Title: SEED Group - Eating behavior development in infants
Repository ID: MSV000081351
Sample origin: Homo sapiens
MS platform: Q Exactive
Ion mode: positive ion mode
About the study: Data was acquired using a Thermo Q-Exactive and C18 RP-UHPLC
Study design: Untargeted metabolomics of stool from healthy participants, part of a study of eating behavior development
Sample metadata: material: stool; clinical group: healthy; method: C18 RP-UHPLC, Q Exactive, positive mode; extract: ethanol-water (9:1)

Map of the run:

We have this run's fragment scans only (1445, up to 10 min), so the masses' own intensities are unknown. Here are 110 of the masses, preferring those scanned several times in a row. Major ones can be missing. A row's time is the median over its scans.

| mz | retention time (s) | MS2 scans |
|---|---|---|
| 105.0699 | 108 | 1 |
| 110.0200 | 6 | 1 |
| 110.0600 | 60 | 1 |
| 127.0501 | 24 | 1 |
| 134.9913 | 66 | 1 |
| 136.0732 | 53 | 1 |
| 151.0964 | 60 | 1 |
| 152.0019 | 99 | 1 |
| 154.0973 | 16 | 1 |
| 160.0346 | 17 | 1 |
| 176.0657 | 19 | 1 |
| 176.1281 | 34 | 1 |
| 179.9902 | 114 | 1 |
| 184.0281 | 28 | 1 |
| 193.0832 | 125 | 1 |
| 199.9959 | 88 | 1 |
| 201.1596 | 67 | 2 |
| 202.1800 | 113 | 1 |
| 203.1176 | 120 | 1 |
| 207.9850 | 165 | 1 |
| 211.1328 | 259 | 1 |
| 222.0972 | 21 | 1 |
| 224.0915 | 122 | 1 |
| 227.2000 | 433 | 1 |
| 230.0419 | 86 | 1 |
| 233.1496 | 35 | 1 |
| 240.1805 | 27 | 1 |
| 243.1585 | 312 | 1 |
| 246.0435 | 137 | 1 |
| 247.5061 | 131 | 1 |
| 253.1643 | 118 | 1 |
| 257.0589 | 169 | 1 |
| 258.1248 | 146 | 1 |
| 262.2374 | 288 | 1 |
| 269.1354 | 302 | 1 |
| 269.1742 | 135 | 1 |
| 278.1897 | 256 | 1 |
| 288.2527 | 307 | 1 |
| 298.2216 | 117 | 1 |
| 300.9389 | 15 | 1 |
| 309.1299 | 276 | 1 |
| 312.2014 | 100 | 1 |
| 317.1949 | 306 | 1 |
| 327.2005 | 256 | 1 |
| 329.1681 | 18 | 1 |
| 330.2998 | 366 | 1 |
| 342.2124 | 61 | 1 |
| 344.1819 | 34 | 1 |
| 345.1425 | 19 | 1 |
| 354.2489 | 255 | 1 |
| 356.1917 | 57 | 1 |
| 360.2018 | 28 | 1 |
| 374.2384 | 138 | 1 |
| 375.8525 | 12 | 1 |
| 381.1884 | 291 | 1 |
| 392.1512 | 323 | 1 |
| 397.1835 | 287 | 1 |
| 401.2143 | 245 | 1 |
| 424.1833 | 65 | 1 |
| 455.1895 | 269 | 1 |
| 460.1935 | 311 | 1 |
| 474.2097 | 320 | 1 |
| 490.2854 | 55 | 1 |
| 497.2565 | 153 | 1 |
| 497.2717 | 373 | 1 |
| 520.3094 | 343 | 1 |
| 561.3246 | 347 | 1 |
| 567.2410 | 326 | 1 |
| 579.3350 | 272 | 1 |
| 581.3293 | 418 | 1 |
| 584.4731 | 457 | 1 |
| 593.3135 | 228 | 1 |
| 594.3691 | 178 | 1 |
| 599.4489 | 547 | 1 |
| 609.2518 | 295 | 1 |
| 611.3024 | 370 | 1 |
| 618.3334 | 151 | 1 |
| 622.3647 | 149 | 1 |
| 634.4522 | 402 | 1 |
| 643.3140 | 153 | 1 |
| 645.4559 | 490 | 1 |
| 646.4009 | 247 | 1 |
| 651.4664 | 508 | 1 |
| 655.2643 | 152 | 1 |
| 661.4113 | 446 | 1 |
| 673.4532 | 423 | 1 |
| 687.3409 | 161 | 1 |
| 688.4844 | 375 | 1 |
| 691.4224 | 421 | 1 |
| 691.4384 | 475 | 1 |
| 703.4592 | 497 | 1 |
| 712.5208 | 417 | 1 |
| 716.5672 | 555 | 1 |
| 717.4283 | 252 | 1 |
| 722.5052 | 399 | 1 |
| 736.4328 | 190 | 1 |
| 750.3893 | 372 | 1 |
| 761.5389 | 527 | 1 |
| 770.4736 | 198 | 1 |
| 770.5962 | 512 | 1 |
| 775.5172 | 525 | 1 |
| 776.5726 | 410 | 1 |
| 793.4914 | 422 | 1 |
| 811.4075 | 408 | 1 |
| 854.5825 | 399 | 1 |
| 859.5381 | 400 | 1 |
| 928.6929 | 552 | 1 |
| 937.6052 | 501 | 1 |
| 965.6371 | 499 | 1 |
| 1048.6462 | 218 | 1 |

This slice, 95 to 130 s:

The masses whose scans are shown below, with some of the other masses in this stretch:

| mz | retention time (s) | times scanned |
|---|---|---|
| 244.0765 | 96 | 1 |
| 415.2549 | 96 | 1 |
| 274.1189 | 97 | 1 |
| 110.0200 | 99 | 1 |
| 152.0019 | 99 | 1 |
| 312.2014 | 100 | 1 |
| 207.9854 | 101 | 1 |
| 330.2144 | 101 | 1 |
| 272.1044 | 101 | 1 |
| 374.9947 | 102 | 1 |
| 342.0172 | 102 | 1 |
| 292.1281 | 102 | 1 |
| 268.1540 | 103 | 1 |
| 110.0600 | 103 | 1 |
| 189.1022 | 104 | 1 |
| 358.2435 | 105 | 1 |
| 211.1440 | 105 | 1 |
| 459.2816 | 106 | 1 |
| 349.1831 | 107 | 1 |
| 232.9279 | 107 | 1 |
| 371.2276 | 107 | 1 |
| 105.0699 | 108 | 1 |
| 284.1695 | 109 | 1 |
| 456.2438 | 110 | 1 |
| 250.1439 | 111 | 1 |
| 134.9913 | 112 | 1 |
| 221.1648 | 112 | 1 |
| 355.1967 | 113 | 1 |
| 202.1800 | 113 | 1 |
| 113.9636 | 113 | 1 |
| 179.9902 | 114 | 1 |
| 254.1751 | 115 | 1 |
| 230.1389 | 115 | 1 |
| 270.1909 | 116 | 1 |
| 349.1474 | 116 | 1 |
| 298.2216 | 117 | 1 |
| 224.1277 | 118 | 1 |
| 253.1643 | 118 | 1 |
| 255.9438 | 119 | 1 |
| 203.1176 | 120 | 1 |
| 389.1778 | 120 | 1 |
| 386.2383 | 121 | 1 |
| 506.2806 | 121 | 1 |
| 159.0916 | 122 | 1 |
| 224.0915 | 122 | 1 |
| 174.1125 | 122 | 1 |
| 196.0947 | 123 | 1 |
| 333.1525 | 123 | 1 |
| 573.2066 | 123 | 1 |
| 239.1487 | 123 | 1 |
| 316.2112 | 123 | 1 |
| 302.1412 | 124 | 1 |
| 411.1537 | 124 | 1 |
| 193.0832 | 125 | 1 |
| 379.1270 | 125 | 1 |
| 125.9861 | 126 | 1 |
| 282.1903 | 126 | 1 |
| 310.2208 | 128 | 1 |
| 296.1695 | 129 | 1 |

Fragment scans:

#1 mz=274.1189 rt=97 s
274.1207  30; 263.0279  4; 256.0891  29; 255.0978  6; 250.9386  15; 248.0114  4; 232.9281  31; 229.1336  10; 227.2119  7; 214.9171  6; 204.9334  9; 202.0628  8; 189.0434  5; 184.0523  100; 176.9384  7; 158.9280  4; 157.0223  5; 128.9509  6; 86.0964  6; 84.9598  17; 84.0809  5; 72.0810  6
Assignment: Small ions: 86.0964 C5H12N+, 84.0809 C5H10N+, 72.0810 C4H10N+.

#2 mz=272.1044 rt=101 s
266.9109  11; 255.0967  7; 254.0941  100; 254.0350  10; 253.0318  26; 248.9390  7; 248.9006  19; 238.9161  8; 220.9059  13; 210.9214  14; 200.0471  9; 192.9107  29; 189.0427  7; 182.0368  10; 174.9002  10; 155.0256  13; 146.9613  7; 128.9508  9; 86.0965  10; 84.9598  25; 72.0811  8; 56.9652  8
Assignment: Likely formula C13H18ClNO3 ([M+H]+, ion C13H19ClNO3+). Some main peaks are unassigned, so the spectrum may be mixed.

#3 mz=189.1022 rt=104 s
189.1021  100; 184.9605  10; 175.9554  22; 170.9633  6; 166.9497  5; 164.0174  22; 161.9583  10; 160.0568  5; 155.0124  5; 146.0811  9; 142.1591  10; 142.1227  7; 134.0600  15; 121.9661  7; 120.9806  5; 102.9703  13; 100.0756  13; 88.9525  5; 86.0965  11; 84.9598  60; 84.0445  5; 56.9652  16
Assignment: Ion formula probably C11H13N2O+.

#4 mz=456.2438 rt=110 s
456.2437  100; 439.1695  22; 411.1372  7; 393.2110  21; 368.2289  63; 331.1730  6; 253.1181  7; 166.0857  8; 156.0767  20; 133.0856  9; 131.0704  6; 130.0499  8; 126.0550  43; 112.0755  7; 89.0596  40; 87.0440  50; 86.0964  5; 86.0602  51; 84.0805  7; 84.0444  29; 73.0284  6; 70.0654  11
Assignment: Ion formula probably C19H38NO11+. This ion alone may not settle the call.
Peak assignments:
  m/z 70.0654 C4H8N+
  m/z 73.0284 C3H5O2+
  m/z 84.0444 C4H6NO+
  m/z 84.0805 C5H10N+
  m/z 86.0602 C4H8NO+
  m/z 86.0964 C5H12N+
  m/z 87.0440 C4H7O2+
  m/z 89.0596 C4H9O2+
  m/z 112.0755 C6H10NO+
  m/z 126.0550 C6H8NO2+
  m/z 130.0499 C5H8NO3+
  m/z 131.0704 C6H11O3+
  m/z 166.0857 C9H12NO2+
  m/z 368.2289 C16H34NO8+ (loss of C3H4O3)
  m/z 393.2110 C18H33O9+ (loss of CH5NO2)
  m/z 456.2437 C19H38NO11+ precursor

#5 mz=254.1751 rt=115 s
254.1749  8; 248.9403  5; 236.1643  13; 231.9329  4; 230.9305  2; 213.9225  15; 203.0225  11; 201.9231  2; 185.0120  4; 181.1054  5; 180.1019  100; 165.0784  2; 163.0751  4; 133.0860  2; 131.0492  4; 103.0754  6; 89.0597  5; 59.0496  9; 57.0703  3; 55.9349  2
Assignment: Likely formula C14H23NO3 ([M+H]+, ion C14H24NO3+).
Peak assignments:
  m/z 59.0496 C3H7O+
  m/z 103.0754 C5H11O2+
  m/z 131.0492 C9H7O+
  m/z 180.1019 C10H14NO2+ (loss of C4H10O)
  m/z 236.1643 C14H22NO2+ (loss of H2O)
  m/z 254.1749 C14H24NO3+ precursor

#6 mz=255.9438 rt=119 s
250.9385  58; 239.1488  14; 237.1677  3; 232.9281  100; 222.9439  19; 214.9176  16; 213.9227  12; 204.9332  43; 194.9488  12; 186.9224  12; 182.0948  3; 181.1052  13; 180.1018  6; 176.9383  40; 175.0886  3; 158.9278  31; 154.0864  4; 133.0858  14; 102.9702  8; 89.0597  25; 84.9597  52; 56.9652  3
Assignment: Reads as inorganic or metal-containing ion.

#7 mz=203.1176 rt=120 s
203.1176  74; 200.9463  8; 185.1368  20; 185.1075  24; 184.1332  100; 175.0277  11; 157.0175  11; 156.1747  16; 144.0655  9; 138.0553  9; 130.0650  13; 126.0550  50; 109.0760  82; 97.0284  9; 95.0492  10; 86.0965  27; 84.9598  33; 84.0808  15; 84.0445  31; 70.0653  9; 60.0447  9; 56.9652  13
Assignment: Ion formula probably C12H15N2O+.

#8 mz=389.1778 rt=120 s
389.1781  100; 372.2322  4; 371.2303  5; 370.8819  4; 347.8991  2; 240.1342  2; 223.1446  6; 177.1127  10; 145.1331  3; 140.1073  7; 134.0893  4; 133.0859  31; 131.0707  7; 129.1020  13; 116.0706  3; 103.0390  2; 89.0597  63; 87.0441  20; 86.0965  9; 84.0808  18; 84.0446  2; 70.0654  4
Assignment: Small ions: 140.1073 C8H14NO+, 131.0707 C6H11O3+, 129.1020 C6H13N2O+, 89.0597 C4H9O2+, 87.0441 C4H7O2+, 86.0965 C5H12N+, 84.0808 C5H10N+, 70.0654 C4H8N+. Often a marker: 89.0597 (polyethylene glycol unit), 84.0808 (lysine or pipecolate immonium); isomers are possible.

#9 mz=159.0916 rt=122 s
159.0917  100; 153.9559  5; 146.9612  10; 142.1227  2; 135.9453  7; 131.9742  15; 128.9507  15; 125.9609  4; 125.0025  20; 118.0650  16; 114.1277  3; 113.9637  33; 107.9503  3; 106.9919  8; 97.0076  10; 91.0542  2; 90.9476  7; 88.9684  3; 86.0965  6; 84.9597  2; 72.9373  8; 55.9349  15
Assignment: Ion formula probably C10H11N2+. Some main peaks are unassigned, so the spectrum may be mixed.

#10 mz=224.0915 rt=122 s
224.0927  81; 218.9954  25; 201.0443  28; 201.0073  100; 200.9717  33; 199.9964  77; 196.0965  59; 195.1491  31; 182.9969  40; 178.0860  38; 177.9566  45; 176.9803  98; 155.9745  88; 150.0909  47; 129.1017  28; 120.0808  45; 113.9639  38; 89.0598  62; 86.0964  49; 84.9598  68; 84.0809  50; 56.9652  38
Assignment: Ion formula probably C11H14NO4+. Some main peaks are unassigned, so the spectrum may be mixed.

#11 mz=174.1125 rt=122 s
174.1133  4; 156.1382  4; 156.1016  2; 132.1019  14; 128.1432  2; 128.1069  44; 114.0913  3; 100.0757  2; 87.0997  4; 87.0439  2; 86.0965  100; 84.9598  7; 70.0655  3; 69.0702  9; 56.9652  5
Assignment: Tentatively N-acetyl-l-leucine, CC(=O)NC(CC(C)C)C(=O)O or a related isomer (C8H15NO3, [M+H]+).
Peak assignments:
  m/z 69.0702 C5H9+
  m/z 86.0965 C5H12N+ (loss of C3H4O3)
  m/z 128.1069 C7H14NO+ (loss of CH2O2)
  m/z 132.1019 C6H14NO2+ (loss of C2H2O)
  m/z 174.1133 C8H16NO3+ precursor

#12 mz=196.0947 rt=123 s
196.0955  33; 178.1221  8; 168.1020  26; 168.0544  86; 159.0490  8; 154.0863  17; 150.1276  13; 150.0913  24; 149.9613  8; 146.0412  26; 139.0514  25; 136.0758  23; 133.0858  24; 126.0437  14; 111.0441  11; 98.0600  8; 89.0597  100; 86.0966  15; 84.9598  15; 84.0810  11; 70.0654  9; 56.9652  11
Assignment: Elutes with scan 11, and together they fit one molecule, C8H15NO3, as [M+H]+ there and [M+Na]+ here. That would make the ion C8H15NNaO3+.

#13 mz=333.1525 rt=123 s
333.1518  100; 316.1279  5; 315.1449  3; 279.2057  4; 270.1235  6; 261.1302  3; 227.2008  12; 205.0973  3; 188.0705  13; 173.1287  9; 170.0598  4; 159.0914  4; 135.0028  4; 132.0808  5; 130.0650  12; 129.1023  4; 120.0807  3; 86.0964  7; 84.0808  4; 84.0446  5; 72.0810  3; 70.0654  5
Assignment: Small ions: 173.1287 C8H17N2O2+, 159.0914 C10H11N2+, 132.0808 C9H10N+, 130.0650 C9H8N+, 129.1023 C6H13N2O+, 120.0807 C8H10N+, 86.0964 C5H12N+, 84.0808 C5H10N+, 84.0446 C4H6NO+, 72.0810 C4H10N+, 70.0654 C4H8N+. Often a marker: 159.0914 (tryptophan immonium), 130.0650 (indole methylene), 120.0807 (phenylalanine immonium); isomers are possible.

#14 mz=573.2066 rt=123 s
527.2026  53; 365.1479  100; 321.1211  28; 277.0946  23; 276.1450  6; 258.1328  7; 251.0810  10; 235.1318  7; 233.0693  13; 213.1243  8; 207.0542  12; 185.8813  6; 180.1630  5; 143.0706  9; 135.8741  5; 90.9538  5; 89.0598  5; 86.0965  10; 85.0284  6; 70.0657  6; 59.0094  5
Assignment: Losses from the precursor: CH2O2 to 527.2026. Small ions: 143.0706 C7H11O3+, 89.0598 C4H9O2+, 86.0965 C5H12N+, 85.0284 C4H5O2+, 70.0657 C4H8N+.

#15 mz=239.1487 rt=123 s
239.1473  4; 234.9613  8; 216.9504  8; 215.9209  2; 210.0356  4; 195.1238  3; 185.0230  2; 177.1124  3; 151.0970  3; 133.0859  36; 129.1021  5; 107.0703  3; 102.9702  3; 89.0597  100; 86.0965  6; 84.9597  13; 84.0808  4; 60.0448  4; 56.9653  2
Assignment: [M+H]+ of C10H22O6, probably pentaethylene glycol, OCCOCCOCCOCCOCCO.
Peak assignments:
  m/z 89.0597 C4H9O2+ (piece *CCOCCO)
  m/z 239.1473 C10H23O6+ precursor
Candidates for C10H22O6 [M+H]+, with the chance of each:
  0.85 pentaethylene glycol, OCCOCCOCCOCCOCCO
  0.15 not listed

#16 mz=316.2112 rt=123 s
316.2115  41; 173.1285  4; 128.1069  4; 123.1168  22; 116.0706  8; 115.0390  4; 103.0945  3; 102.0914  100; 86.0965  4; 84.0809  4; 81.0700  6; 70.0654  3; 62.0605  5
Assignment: Likely formula C16H29NO5 ([M+H]+, ion C16H30NO5+).
Peak assignments:
  m/z 62.0605 C2H8NO+
  m/z 81.0700 C6H9+
  m/z 84.0809 C5H10N+
  m/z 86.0965 C5H12N+
  m/z 102.0914 C5H12NO+
  m/z 116.0706 C5H10NO2+
  m/z 123.1168 C9H15+
  m/z 316.2115 C16H30NO5+ precursor
Candidates for C16H29NO5 [M+H]+, with the chance of each:
  0.11 COC(=O)CCC(=O)OCCN1C(C)(C)CC(O)CC1(C)C
  0.03 CC1(C)CC(OC(=O)CCCC(=O)O)CC(C)(C)N1CCO (in silico)
  0.03 COC(=O)CCC(=O)OC1CC(C)(C)N(CCO)C(C)(C)C1 (in silico)
  0.83 not listed

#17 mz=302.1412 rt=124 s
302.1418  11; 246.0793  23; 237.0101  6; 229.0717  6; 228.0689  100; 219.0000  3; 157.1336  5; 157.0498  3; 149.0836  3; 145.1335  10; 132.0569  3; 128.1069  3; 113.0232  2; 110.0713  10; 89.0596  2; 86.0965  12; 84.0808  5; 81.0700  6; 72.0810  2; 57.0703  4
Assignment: Tentatively Sulfonterol, CC(C)(C)NCC(O)c1ccc(O)c(CS(C)(=O)=O)c1 or a related isomer (C14H23NO4S, [M+H]+).
Peak assignments:
  m/z 81.0700 C6H9+
  m/z 84.0808 C5H10N+
  m/z 86.0965 C5H12N+
  m/z 228.0689 C10H14NO3S+ (loss of C4H10O)
  m/z 246.0793 C10H16NO4S+ (loss of C4H8)
  m/z 302.1418 C14H24NO4S+ precursor
Candidates for C14H23NO4S [M+H]+, with the chance of each:
  0.46 Sulfonterol, CC(C)(C)NCC(O)c1ccc(O)c(CS(C)(=O)=O)c1
  0.06 CC(NC(C)(C)C)C(O)c1ccc(O)c(S(C)(=O)=O)c1 (in silico)
  0.48 not listed

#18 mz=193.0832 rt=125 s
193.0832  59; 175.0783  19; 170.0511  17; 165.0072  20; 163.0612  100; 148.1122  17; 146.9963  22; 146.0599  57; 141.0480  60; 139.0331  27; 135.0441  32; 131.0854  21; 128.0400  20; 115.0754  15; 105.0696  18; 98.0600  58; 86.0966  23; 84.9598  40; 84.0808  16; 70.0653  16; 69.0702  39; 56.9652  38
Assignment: Small ions: 115.0754 C6H11O2+, 98.0600 C5H8NO+, 86.0966 C5H12N+, 84.0808 C5H10N+, 70.0653 C4H8N+, 69.0702 C5H9+. Often a marker: 86.0966 (leucine or isoleucine immonium), 84.0808 (lysine or pipecolate immonium), 70.0653 (proline immonium); isomers are possible.

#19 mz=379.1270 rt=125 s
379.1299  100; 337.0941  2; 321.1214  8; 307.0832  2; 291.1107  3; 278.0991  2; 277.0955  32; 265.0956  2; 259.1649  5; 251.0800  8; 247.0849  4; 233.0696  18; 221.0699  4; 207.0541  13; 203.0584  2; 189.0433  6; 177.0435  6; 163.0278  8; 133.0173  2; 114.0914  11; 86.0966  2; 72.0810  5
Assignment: Reads as metal adduct ion.

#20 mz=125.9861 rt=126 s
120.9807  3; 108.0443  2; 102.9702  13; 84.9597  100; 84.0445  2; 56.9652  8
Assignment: Probably not a sample metabolite as such: calcium adduct ion, CaC3H4NO2+.

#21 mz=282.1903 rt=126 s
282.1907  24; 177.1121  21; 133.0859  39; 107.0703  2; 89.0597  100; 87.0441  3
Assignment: [M+NH4]+ of C12H24O6, probably 18-Crown-6, C1COCCOCCOCCOCCOCCO1. Class: Organooxygen compounds.
Peak assignments:
  m/z 89.0597 C4H9O2+
  m/z 177.1121 C8H17O4+
  m/z 282.1907 C12H28NO6+ precursor
Candidates for C12H24O6 [M+NH4]+, with the chance of each:
  0.79 18-Crown-6, C1COCCOCCOCCOCCOCCO1
  0.21 not listed

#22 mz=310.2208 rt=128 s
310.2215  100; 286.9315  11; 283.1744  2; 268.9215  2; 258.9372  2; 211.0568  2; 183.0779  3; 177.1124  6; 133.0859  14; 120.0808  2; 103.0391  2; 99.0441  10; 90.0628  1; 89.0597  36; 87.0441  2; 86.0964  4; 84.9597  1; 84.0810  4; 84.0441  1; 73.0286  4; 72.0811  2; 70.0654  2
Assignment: Small ions: 120.0808 C8H10N+, 99.0441 C5H7O2+, 89.0597 C4H9O2+, 87.0441 C4H7O2+, 86.0964 C5H12N+, 84.0810 C5H10N+, 73.0286 C3H5O2+, 70.0654 C4H8N+. Often a marker: 89.0597 (polyethylene glycol unit); isomers are possible.

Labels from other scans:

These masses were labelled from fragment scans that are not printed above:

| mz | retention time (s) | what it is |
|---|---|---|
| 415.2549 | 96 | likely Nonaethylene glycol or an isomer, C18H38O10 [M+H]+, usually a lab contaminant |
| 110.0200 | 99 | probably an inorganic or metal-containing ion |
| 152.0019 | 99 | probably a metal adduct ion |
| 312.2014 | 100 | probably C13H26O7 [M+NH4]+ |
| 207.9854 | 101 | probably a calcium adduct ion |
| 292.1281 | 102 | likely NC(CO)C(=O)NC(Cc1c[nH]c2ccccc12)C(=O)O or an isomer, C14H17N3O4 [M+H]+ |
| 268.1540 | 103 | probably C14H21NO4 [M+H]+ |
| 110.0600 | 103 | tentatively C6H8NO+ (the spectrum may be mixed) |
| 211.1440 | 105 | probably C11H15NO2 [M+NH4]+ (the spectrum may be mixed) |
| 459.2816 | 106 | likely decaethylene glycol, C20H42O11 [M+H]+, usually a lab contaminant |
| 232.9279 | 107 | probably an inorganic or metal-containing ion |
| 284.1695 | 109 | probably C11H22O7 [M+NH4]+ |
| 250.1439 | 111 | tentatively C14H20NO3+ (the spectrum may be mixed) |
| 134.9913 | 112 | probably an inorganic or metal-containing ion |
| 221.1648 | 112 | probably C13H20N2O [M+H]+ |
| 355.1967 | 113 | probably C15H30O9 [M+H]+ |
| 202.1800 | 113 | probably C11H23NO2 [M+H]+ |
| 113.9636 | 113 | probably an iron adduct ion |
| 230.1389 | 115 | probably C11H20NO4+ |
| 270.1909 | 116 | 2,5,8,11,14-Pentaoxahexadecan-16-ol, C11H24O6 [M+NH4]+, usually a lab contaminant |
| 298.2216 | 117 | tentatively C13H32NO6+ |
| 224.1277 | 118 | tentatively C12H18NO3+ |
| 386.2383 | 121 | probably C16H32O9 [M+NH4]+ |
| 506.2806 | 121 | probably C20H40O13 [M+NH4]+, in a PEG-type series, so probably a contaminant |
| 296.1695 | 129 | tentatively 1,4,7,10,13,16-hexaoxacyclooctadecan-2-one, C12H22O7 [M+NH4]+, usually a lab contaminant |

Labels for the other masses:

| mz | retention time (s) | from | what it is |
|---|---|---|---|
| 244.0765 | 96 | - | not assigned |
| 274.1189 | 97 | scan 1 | not assigned |
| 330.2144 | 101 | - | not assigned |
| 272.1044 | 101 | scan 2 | probably C13H18ClNO3 [M+H]+ (the spectrum may be mixed) |
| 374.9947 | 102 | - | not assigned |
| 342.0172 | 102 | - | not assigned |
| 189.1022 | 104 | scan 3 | tentatively C11H13N2O+ |
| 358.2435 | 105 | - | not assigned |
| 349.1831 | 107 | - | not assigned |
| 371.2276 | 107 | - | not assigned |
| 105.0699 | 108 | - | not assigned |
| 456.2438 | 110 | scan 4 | tentatively C19H38NO11+ |
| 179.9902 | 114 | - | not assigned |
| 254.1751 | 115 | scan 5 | probably C14H23NO3 [M+H]+ |
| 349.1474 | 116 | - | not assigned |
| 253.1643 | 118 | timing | probably [M+H]+ of the molecule that gives 270.1909 (2,5,8,11,14-Pentaoxahexadecan-16-ol), usually a lab contaminant |
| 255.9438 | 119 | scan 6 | probably an inorganic or metal-containing ion |
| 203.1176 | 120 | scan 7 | tentatively C12H15N2O+ |
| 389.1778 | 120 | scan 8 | not assigned |
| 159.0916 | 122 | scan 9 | tentatively C10H11N2+ (the spectrum may be mixed) |
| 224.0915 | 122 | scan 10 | tentatively C11H14NO4+ (the spectrum may be mixed) |
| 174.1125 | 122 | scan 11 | tentatively N-acetyl-l-leucine or an isomer, C8H15NO3 [M+H]+ |
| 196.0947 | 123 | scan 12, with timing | probably [M+Na]+ of the molecule that gives 174.1125 (tentatively N-acetyl-l-leucine or an isomer) |
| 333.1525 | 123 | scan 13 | not assigned |
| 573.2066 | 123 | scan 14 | not assigned |
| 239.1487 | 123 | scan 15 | likely pentaethylene glycol, C10H22O6 [M+H]+, usually a lab contaminant |
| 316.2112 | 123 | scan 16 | probably C16H29NO5 [M+H]+ |
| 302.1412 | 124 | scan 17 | tentatively Sulfonterol or an isomer, C14H23NO4S [M+H]+ |
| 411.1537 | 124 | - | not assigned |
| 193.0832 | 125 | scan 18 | not assigned |
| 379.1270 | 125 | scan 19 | probably a metal adduct ion |
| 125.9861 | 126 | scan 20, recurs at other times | probably a calcium adduct ion (perhaps background, or a peak's tail) |
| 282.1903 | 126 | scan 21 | likely 18-Crown-6, C12H24O6 [M+NH4]+, usually a lab contaminant |
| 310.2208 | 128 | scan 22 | not assigned |

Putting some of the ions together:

- At 116 s, 2 masses probably come from one molecule, 2,5,8,11,14-Pentaoxahexadecan-16-ol (C11H24O6), usually a lab contaminant: 270.1909 [M+NH4]+ and 253.1643 [M+H]+.
- At 122 s, 2 masses probably come from one molecule, tentatively N-acetyl-l-leucine or an isomer (C8H15NO3): 174.1125 [M+H]+ and 196.0947 [M+Na]+.